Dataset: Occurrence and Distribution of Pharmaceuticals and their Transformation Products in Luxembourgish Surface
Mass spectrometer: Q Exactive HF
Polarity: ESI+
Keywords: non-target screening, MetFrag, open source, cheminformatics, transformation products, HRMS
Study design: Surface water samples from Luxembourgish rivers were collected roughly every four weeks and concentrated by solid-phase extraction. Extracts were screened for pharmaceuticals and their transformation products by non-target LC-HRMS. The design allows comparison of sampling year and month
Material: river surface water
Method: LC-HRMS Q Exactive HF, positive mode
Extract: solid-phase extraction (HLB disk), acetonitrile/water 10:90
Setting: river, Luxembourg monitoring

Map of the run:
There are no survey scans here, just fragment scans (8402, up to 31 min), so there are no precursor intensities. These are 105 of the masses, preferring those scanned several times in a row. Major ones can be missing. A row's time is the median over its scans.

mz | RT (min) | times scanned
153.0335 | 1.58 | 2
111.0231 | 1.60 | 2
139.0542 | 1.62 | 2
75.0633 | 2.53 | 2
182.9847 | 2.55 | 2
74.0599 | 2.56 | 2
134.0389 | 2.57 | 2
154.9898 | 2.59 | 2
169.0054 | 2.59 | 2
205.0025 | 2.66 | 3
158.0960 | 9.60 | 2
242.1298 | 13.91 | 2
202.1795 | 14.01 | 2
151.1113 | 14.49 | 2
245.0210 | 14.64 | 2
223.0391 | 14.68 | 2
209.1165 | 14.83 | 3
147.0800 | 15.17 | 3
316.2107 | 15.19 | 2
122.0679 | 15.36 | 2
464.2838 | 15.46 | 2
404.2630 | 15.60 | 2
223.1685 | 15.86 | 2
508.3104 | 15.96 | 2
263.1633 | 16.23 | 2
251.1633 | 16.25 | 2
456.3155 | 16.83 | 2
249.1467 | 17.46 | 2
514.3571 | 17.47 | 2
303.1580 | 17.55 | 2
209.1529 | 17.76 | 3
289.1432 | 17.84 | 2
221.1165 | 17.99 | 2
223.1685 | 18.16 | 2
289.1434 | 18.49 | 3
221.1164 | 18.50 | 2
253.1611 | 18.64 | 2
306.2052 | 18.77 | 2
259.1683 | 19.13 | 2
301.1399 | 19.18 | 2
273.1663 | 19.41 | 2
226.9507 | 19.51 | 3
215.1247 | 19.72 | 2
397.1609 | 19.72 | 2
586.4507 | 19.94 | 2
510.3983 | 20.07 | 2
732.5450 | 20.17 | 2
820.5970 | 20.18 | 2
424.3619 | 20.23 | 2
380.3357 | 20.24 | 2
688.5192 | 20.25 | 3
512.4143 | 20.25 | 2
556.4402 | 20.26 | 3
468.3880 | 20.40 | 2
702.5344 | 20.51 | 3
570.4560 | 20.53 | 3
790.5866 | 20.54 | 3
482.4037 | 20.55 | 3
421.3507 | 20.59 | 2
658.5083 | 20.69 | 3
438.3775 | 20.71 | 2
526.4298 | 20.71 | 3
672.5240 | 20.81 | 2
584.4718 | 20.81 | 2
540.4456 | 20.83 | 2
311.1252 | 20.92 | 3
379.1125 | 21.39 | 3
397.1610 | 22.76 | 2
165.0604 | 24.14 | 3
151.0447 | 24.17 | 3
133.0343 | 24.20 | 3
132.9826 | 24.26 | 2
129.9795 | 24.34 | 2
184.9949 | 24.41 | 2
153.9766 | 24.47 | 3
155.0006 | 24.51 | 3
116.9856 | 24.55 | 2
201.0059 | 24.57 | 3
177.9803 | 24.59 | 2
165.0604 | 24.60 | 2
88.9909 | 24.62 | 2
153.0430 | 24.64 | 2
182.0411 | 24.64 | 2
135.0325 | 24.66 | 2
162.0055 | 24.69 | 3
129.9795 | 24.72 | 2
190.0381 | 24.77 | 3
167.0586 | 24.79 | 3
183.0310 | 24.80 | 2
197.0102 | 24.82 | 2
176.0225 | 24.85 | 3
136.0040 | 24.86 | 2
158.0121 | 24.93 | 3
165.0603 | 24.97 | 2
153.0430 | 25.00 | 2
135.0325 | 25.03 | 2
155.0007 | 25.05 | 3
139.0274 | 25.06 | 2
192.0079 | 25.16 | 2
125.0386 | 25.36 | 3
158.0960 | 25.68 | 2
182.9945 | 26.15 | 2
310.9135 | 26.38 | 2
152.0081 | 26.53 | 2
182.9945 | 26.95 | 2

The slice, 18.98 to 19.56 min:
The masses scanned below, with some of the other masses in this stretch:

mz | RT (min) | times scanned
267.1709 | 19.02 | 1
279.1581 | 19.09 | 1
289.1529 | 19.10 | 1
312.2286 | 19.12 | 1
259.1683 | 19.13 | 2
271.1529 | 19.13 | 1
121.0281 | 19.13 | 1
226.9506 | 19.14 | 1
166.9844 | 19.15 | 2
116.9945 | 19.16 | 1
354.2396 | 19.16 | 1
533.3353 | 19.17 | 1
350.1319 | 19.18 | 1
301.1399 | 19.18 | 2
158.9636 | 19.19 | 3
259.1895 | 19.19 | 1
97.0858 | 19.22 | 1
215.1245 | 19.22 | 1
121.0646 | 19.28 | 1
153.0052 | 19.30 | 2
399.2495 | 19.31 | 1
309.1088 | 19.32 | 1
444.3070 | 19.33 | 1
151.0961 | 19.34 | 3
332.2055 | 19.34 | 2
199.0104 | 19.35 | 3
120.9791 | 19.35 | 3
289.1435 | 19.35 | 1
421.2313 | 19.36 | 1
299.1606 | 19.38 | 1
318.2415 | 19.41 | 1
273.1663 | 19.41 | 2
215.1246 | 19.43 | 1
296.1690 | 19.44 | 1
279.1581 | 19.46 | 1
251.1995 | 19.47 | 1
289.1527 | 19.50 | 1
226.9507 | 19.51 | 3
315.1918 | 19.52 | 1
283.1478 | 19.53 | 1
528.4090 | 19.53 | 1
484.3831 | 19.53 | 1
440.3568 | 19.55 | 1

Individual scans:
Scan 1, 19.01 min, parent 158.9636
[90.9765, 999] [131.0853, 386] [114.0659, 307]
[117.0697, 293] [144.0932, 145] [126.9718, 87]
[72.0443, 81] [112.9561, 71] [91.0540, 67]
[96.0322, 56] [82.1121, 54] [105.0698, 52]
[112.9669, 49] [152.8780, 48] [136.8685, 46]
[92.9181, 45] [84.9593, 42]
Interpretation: Likely salt cluster ion. This scan alone may not settle the call.

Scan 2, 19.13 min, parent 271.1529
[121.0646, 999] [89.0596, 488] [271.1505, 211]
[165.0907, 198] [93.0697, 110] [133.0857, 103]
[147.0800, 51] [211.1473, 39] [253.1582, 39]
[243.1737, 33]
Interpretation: [M+H]+ of C14H22O5, probably 2-[2-[2-(2-phenoxyethoxy)ethoxy]ethoxy]ethanol, OCCOCCOCCOCCOc1ccccc1. Likely class: Phenol ethers.
Chance of each structure for C14H22O5 [M+H]+:
  2-[2-[2-(2-phenoxyethoxy)ethoxy]ethoxy]ethanol, OCCOCCOCCOCCOc1ccccc1: 0.76
  none of these: 0.24
Peaks:
  89.0596 C4H9O2+ from *CCOCCO
  93.0697 C7H9+
  121.0646 C8H9O+ from *CCOc1ccccc1
  133.0857 C6H13O3+ from *CCOCCOCCO
  147.0800 C10H11O+
  165.0907 C10H13O2+ from *CCOCCOc1ccccc1
  271.1505 C14H23O5+ precursor

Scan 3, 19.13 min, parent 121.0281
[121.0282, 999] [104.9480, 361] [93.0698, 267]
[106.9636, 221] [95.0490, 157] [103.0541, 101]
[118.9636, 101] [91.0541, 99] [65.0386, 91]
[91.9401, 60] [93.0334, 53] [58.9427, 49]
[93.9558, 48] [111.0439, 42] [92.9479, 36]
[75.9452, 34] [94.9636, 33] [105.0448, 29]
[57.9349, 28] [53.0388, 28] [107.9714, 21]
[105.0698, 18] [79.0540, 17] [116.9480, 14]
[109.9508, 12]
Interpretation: Best ion formula, uncertain: C7H5O2+.

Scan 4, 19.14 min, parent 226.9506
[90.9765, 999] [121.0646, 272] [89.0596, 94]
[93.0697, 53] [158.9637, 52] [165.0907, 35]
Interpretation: Likely salt cluster ion.

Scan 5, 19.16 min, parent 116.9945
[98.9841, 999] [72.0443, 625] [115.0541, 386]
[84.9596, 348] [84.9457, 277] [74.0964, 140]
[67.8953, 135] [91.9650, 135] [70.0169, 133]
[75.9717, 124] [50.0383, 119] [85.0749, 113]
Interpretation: Precursor loses H2O to 98.9841.

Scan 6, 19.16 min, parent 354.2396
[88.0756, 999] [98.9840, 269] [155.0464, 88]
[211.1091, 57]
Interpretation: Formula candidates: C16H37NO5P+ 0.37. By mass alone: 88.0756 C4H10NO+.

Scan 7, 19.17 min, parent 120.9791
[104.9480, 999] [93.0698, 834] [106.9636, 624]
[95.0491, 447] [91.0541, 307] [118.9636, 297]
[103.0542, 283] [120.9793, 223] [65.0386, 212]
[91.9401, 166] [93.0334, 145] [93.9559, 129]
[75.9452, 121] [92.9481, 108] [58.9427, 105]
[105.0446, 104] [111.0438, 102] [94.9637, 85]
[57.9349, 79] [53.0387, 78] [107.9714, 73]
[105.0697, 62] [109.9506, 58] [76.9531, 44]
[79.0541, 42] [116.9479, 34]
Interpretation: Probably not a sample metabolite as such: nickel adduct ion, NiC2H7O2+.

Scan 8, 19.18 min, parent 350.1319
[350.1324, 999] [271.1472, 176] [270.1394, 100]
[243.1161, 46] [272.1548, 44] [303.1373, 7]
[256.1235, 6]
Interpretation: C17H21FN3O2S+; most likely C17H20FN3O2S as [M+H]+. No structure assigned.
Chance of each structure for C17H20FN3O2S [M+H]+:
  C=Cc1c(-c2ccc(F)cc2)nc(N(C)S(C)(=O)=O)nc1C(C)C: 0.27
  none of these: 0.73
Peaks:
  243.1161 C11H19N2O2S+
  270.1394 C16H17FN3+ (CH4O2S lost)
  271.1472 C16H18FN3+•
  272.1548 C16H19FN3+ (CH2O2S lost)
  350.1324 C17H21FN3O2S+ precursor

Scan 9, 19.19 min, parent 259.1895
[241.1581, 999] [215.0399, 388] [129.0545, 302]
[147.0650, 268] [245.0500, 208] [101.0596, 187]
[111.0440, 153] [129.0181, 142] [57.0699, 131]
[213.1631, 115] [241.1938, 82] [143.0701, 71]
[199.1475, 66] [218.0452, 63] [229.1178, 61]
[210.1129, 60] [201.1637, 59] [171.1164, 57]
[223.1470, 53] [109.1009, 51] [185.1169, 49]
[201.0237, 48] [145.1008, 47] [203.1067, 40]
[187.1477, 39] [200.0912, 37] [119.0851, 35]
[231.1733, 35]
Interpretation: C14H27O4+; most likely C14H26O4 as [M+H]+. No structure assigned.

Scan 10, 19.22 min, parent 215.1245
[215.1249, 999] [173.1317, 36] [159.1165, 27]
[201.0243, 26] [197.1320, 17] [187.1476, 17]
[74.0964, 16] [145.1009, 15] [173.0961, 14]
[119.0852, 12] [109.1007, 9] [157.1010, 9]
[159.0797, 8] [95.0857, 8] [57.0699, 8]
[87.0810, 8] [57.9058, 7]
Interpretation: By mass alone: 87.0810 C5H11O+, 57.0699 C4H9+.

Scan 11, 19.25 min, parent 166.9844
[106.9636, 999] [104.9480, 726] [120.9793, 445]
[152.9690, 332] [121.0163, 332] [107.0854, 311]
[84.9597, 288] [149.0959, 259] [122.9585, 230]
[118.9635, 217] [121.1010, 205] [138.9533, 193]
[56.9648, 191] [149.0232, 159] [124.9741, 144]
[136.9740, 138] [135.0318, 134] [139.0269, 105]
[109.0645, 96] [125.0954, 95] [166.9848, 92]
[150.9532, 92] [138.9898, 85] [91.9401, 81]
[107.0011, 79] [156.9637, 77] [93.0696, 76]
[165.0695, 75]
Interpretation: Likely inorganic or metal-containing ion.

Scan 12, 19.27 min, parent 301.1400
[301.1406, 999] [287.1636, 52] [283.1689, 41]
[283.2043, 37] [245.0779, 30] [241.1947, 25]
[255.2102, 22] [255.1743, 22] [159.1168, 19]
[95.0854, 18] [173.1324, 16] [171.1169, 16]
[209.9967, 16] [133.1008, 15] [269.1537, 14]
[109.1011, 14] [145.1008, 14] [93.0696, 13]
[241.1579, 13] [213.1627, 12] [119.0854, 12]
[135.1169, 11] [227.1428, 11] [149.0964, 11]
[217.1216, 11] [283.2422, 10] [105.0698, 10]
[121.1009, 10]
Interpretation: C16H22NaO4+; most likely C16H22O4 as [M+Na]+. No structure assigned. This scan alone may not settle the call.
Chance of each structure for C16H22O4 [M+Na]+:
  Dibutyl phthalate, CCCCOC(=O)c1ccccc1C(=O)OCCCC: 0.31
  Di-tert-butyl phthalate, CC(C)(C)OC(=O)c1ccccc1C(=O)OC(C)(C)C: 0.06
  Diisobutyl phthalate, CC(C)COC(=O)c1ccccc1C(=O)OCC(C)C: 0.06
  none of these: 0.57
Peaks:
  93.0696 C7H9+
  95.0854 C7H11+
  105.0698 C8H9+
  109.1011 C8H13+
  119.0854 C9H11+
  121.1009 C9H13+
  133.1008 C10H13+
  135.1169 C10H15+
  145.1008 C11H13+
  149.0964 C10H13O+
  159.1168 C12H15+
  171.1169 C13H15+
  173.1324 C13H17+
  217.1216 C14H17O2+ (C2H5NaO2 lost)
  227.1428 C16H19O+
  245.0779 C12H14NaO4+ (C4H8 lost)
  301.1406 C16H22NaO4+ precursor

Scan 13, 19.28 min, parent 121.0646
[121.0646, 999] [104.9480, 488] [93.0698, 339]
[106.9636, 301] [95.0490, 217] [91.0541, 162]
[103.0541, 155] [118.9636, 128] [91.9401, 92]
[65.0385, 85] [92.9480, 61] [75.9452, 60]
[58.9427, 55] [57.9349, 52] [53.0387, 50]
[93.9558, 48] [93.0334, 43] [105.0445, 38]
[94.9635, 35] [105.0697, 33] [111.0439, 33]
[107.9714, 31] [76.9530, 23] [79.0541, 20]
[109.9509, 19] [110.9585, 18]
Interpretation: Composition C8H9O+; not identified further. Possibly formed in the source.

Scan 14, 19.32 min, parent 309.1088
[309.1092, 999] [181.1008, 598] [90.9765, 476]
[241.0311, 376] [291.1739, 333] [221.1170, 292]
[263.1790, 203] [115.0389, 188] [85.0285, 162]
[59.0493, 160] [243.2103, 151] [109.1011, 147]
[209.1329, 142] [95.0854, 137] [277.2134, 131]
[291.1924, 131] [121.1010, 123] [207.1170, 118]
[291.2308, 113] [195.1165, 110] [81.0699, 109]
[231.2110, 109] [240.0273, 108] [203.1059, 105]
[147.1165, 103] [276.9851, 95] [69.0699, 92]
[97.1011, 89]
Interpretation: Composition C14H22KO5+; not identified further. This ion alone may not settle the call.

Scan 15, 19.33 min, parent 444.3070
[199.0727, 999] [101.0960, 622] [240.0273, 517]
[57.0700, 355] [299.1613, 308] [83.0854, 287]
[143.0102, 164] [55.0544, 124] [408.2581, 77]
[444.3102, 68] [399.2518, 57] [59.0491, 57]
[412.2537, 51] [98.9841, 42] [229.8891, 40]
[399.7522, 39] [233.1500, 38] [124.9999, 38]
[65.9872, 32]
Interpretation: C20H47NO7P+; most likely C20H43O7P as [M+NH4]+. No structure assigned. This scan alone may not settle the call.
Peaks:
  55.0544 C4H7+
  57.0700 C4H9+
  59.0491 C3H7O+
  83.0854 C6H11+
  98.9841 H4O4P+
  101.0960 C6H13O+
  143.0102 C2H8O5P+
  199.0727 C6H16O5P+
  299.1613 C12H28O6P+
  444.3102 C20H47NO7P+ precursor

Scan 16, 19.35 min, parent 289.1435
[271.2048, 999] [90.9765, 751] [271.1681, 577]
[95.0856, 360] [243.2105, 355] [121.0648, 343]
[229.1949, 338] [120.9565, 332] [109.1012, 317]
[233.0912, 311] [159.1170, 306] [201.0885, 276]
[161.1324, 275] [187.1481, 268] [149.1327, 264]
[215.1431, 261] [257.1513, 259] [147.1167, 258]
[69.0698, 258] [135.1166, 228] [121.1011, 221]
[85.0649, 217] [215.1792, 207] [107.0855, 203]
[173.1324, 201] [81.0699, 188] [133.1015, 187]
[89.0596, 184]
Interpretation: Best ion formula, uncertain: C12H26NaO4S+. This scan alone may not settle the call.

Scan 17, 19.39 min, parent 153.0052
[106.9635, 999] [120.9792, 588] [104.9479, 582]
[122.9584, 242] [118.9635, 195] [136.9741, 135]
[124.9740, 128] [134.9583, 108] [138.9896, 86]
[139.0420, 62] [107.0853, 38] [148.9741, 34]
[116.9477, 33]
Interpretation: Likely inorganic or metal-containing ion.

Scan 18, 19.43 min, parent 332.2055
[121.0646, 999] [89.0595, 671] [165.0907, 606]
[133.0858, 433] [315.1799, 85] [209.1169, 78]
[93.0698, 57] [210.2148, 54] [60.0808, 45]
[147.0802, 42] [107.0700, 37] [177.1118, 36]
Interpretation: [M+NH4]+ of C16H26O6, probably 2-[2-[2-[2-(2-phenoxyethoxy)ethoxy]ethoxy]ethoxy]ethanol, OCCOCCOCCOCCOCCOc1ccccc1. Likely class: Phenol ethers.
Chance of each structure for C16H26O6 [M+NH4]+:
  2-[2-[2-[2-(2-phenoxyethoxy)ethoxy]ethoxy]ethoxy]ethanol, OCCOCCOCCOCCOCCOc1ccccc1: 0.75
  none of these: 0.25
Peaks:
  89.0595 C4H9O2+ from *CCOCCO
  93.0698 C7H9+
  121.0646 C8H9O+ from *CCOc1ccccc1
  133.0858 C6H13O3+ from *CCOCCOCCO
  147.0802 C10H11O+
  165.0907 C10H13O2+ from *CCOCCOc1ccccc1
  315.1799 C16H27O6+ (NH3 lost)

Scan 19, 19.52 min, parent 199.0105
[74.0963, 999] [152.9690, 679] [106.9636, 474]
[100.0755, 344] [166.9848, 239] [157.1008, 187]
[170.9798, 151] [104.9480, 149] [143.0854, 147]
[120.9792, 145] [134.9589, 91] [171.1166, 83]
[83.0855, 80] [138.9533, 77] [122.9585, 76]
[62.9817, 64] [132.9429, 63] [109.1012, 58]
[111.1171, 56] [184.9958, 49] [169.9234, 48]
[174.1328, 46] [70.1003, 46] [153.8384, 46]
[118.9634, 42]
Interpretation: Probably not a sample metabolite as such: nickel adduct ion, NiC4H13O5+.

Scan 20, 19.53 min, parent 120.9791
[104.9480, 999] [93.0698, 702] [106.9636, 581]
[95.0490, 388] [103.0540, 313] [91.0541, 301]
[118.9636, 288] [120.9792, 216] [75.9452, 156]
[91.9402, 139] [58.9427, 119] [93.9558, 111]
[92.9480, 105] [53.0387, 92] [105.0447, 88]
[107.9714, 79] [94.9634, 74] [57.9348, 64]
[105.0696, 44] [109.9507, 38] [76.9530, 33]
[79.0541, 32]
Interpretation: Probably not a sample metabolite as such: nickel adduct ion, NiC2H7O2+.

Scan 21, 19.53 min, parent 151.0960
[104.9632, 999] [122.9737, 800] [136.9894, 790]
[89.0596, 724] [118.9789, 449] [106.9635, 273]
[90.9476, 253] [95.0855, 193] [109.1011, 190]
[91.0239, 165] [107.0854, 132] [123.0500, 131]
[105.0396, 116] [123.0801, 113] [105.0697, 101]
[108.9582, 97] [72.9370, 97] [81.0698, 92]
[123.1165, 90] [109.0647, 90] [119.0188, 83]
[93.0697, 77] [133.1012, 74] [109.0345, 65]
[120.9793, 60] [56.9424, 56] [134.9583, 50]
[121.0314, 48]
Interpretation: C6H15O4+; most likely C6H14O4 as [M+H]+. No structure assigned. Much of the strong signal is not assigned to this ion.

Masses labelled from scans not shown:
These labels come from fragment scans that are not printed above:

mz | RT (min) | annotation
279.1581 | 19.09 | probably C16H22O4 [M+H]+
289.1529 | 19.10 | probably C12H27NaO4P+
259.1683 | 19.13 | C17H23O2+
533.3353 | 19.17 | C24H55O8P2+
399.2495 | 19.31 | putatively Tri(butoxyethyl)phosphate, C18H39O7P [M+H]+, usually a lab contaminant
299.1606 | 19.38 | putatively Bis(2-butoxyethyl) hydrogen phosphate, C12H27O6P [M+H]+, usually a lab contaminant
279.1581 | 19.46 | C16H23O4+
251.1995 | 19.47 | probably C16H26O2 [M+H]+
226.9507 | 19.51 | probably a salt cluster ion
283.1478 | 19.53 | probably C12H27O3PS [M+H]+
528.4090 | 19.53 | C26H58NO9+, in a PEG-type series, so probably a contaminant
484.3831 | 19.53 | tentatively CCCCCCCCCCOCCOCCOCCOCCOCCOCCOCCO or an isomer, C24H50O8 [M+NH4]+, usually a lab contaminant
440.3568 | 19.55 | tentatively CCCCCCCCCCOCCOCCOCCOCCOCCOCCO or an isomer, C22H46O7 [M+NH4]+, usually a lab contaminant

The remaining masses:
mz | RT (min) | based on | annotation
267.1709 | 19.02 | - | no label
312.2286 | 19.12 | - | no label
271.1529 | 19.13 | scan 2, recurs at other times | likely 2-[2-[2-(2-phenoxyethoxy)ethoxy]ethoxy]ethanol, C14H22O5 [M+H]+, usually a lab contaminant (perhaps background, or a peak's tail)
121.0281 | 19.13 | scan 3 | tentatively C7H5O2+
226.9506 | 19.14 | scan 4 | probably a salt cluster ion
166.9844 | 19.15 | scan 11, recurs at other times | probably an inorganic or metal-containing ion (perhaps background, or a peak's tail)
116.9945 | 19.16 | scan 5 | no label
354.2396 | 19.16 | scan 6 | no label
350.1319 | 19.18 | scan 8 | probably C17H20FN3O2S [M+H]+
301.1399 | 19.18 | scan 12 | probably C16H22O4 [M+Na]+
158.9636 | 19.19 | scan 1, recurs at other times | probably a salt cluster ion (perhaps background, or a peak's tail)
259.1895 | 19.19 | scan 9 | probably C14H26O4 [M+H]+
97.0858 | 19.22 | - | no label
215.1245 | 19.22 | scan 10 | no label
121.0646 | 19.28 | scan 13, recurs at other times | probably C8H9O+ (perhaps background, or a peak's tail)
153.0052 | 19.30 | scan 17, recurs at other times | probably an inorganic or metal-containing ion (perhaps background, or a peak's tail)
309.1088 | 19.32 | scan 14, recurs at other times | probably C14H22KO5+ (perhaps background, or a peak's tail)
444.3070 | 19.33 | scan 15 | probably C20H43O7P [M+NH4]+
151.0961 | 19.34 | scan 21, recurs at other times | probably C6H14O4 [M+H]+ (the spectrum may be mixed) (perhaps background, or a peak's tail)
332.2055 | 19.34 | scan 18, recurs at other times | likely 2-[2-[2-[2-(2-phenoxyethoxy)ethoxy]ethoxy]ethoxy]ethanol, C16H26O6 [M+NH4]+, usually a lab contaminant (perhaps background, or a peak's tail)
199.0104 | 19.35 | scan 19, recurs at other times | probably a nickel adduct ion (perhaps background, or a peak's tail)
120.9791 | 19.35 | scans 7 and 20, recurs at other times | probably a nickel adduct ion (perhaps background, or a peak's tail)
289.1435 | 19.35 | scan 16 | tentatively C12H26NaO4S+
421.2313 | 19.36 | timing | probably [M+Na]+ of the molecule that gives 399.2495 (putatively Tri(butoxyethyl)phosphate), usually a lab contaminant
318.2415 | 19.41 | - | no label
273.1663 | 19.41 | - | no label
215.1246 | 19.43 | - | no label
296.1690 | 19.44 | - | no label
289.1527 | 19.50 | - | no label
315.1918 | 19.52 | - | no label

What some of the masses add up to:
- At 19.31 min, 2 masses probably come from one molecule, putatively Tri(butoxyethyl)phosphate (C18H39O7P), usually a lab contaminant: 399.2495 [M+H]+ and 421.2313 [M+Na]+.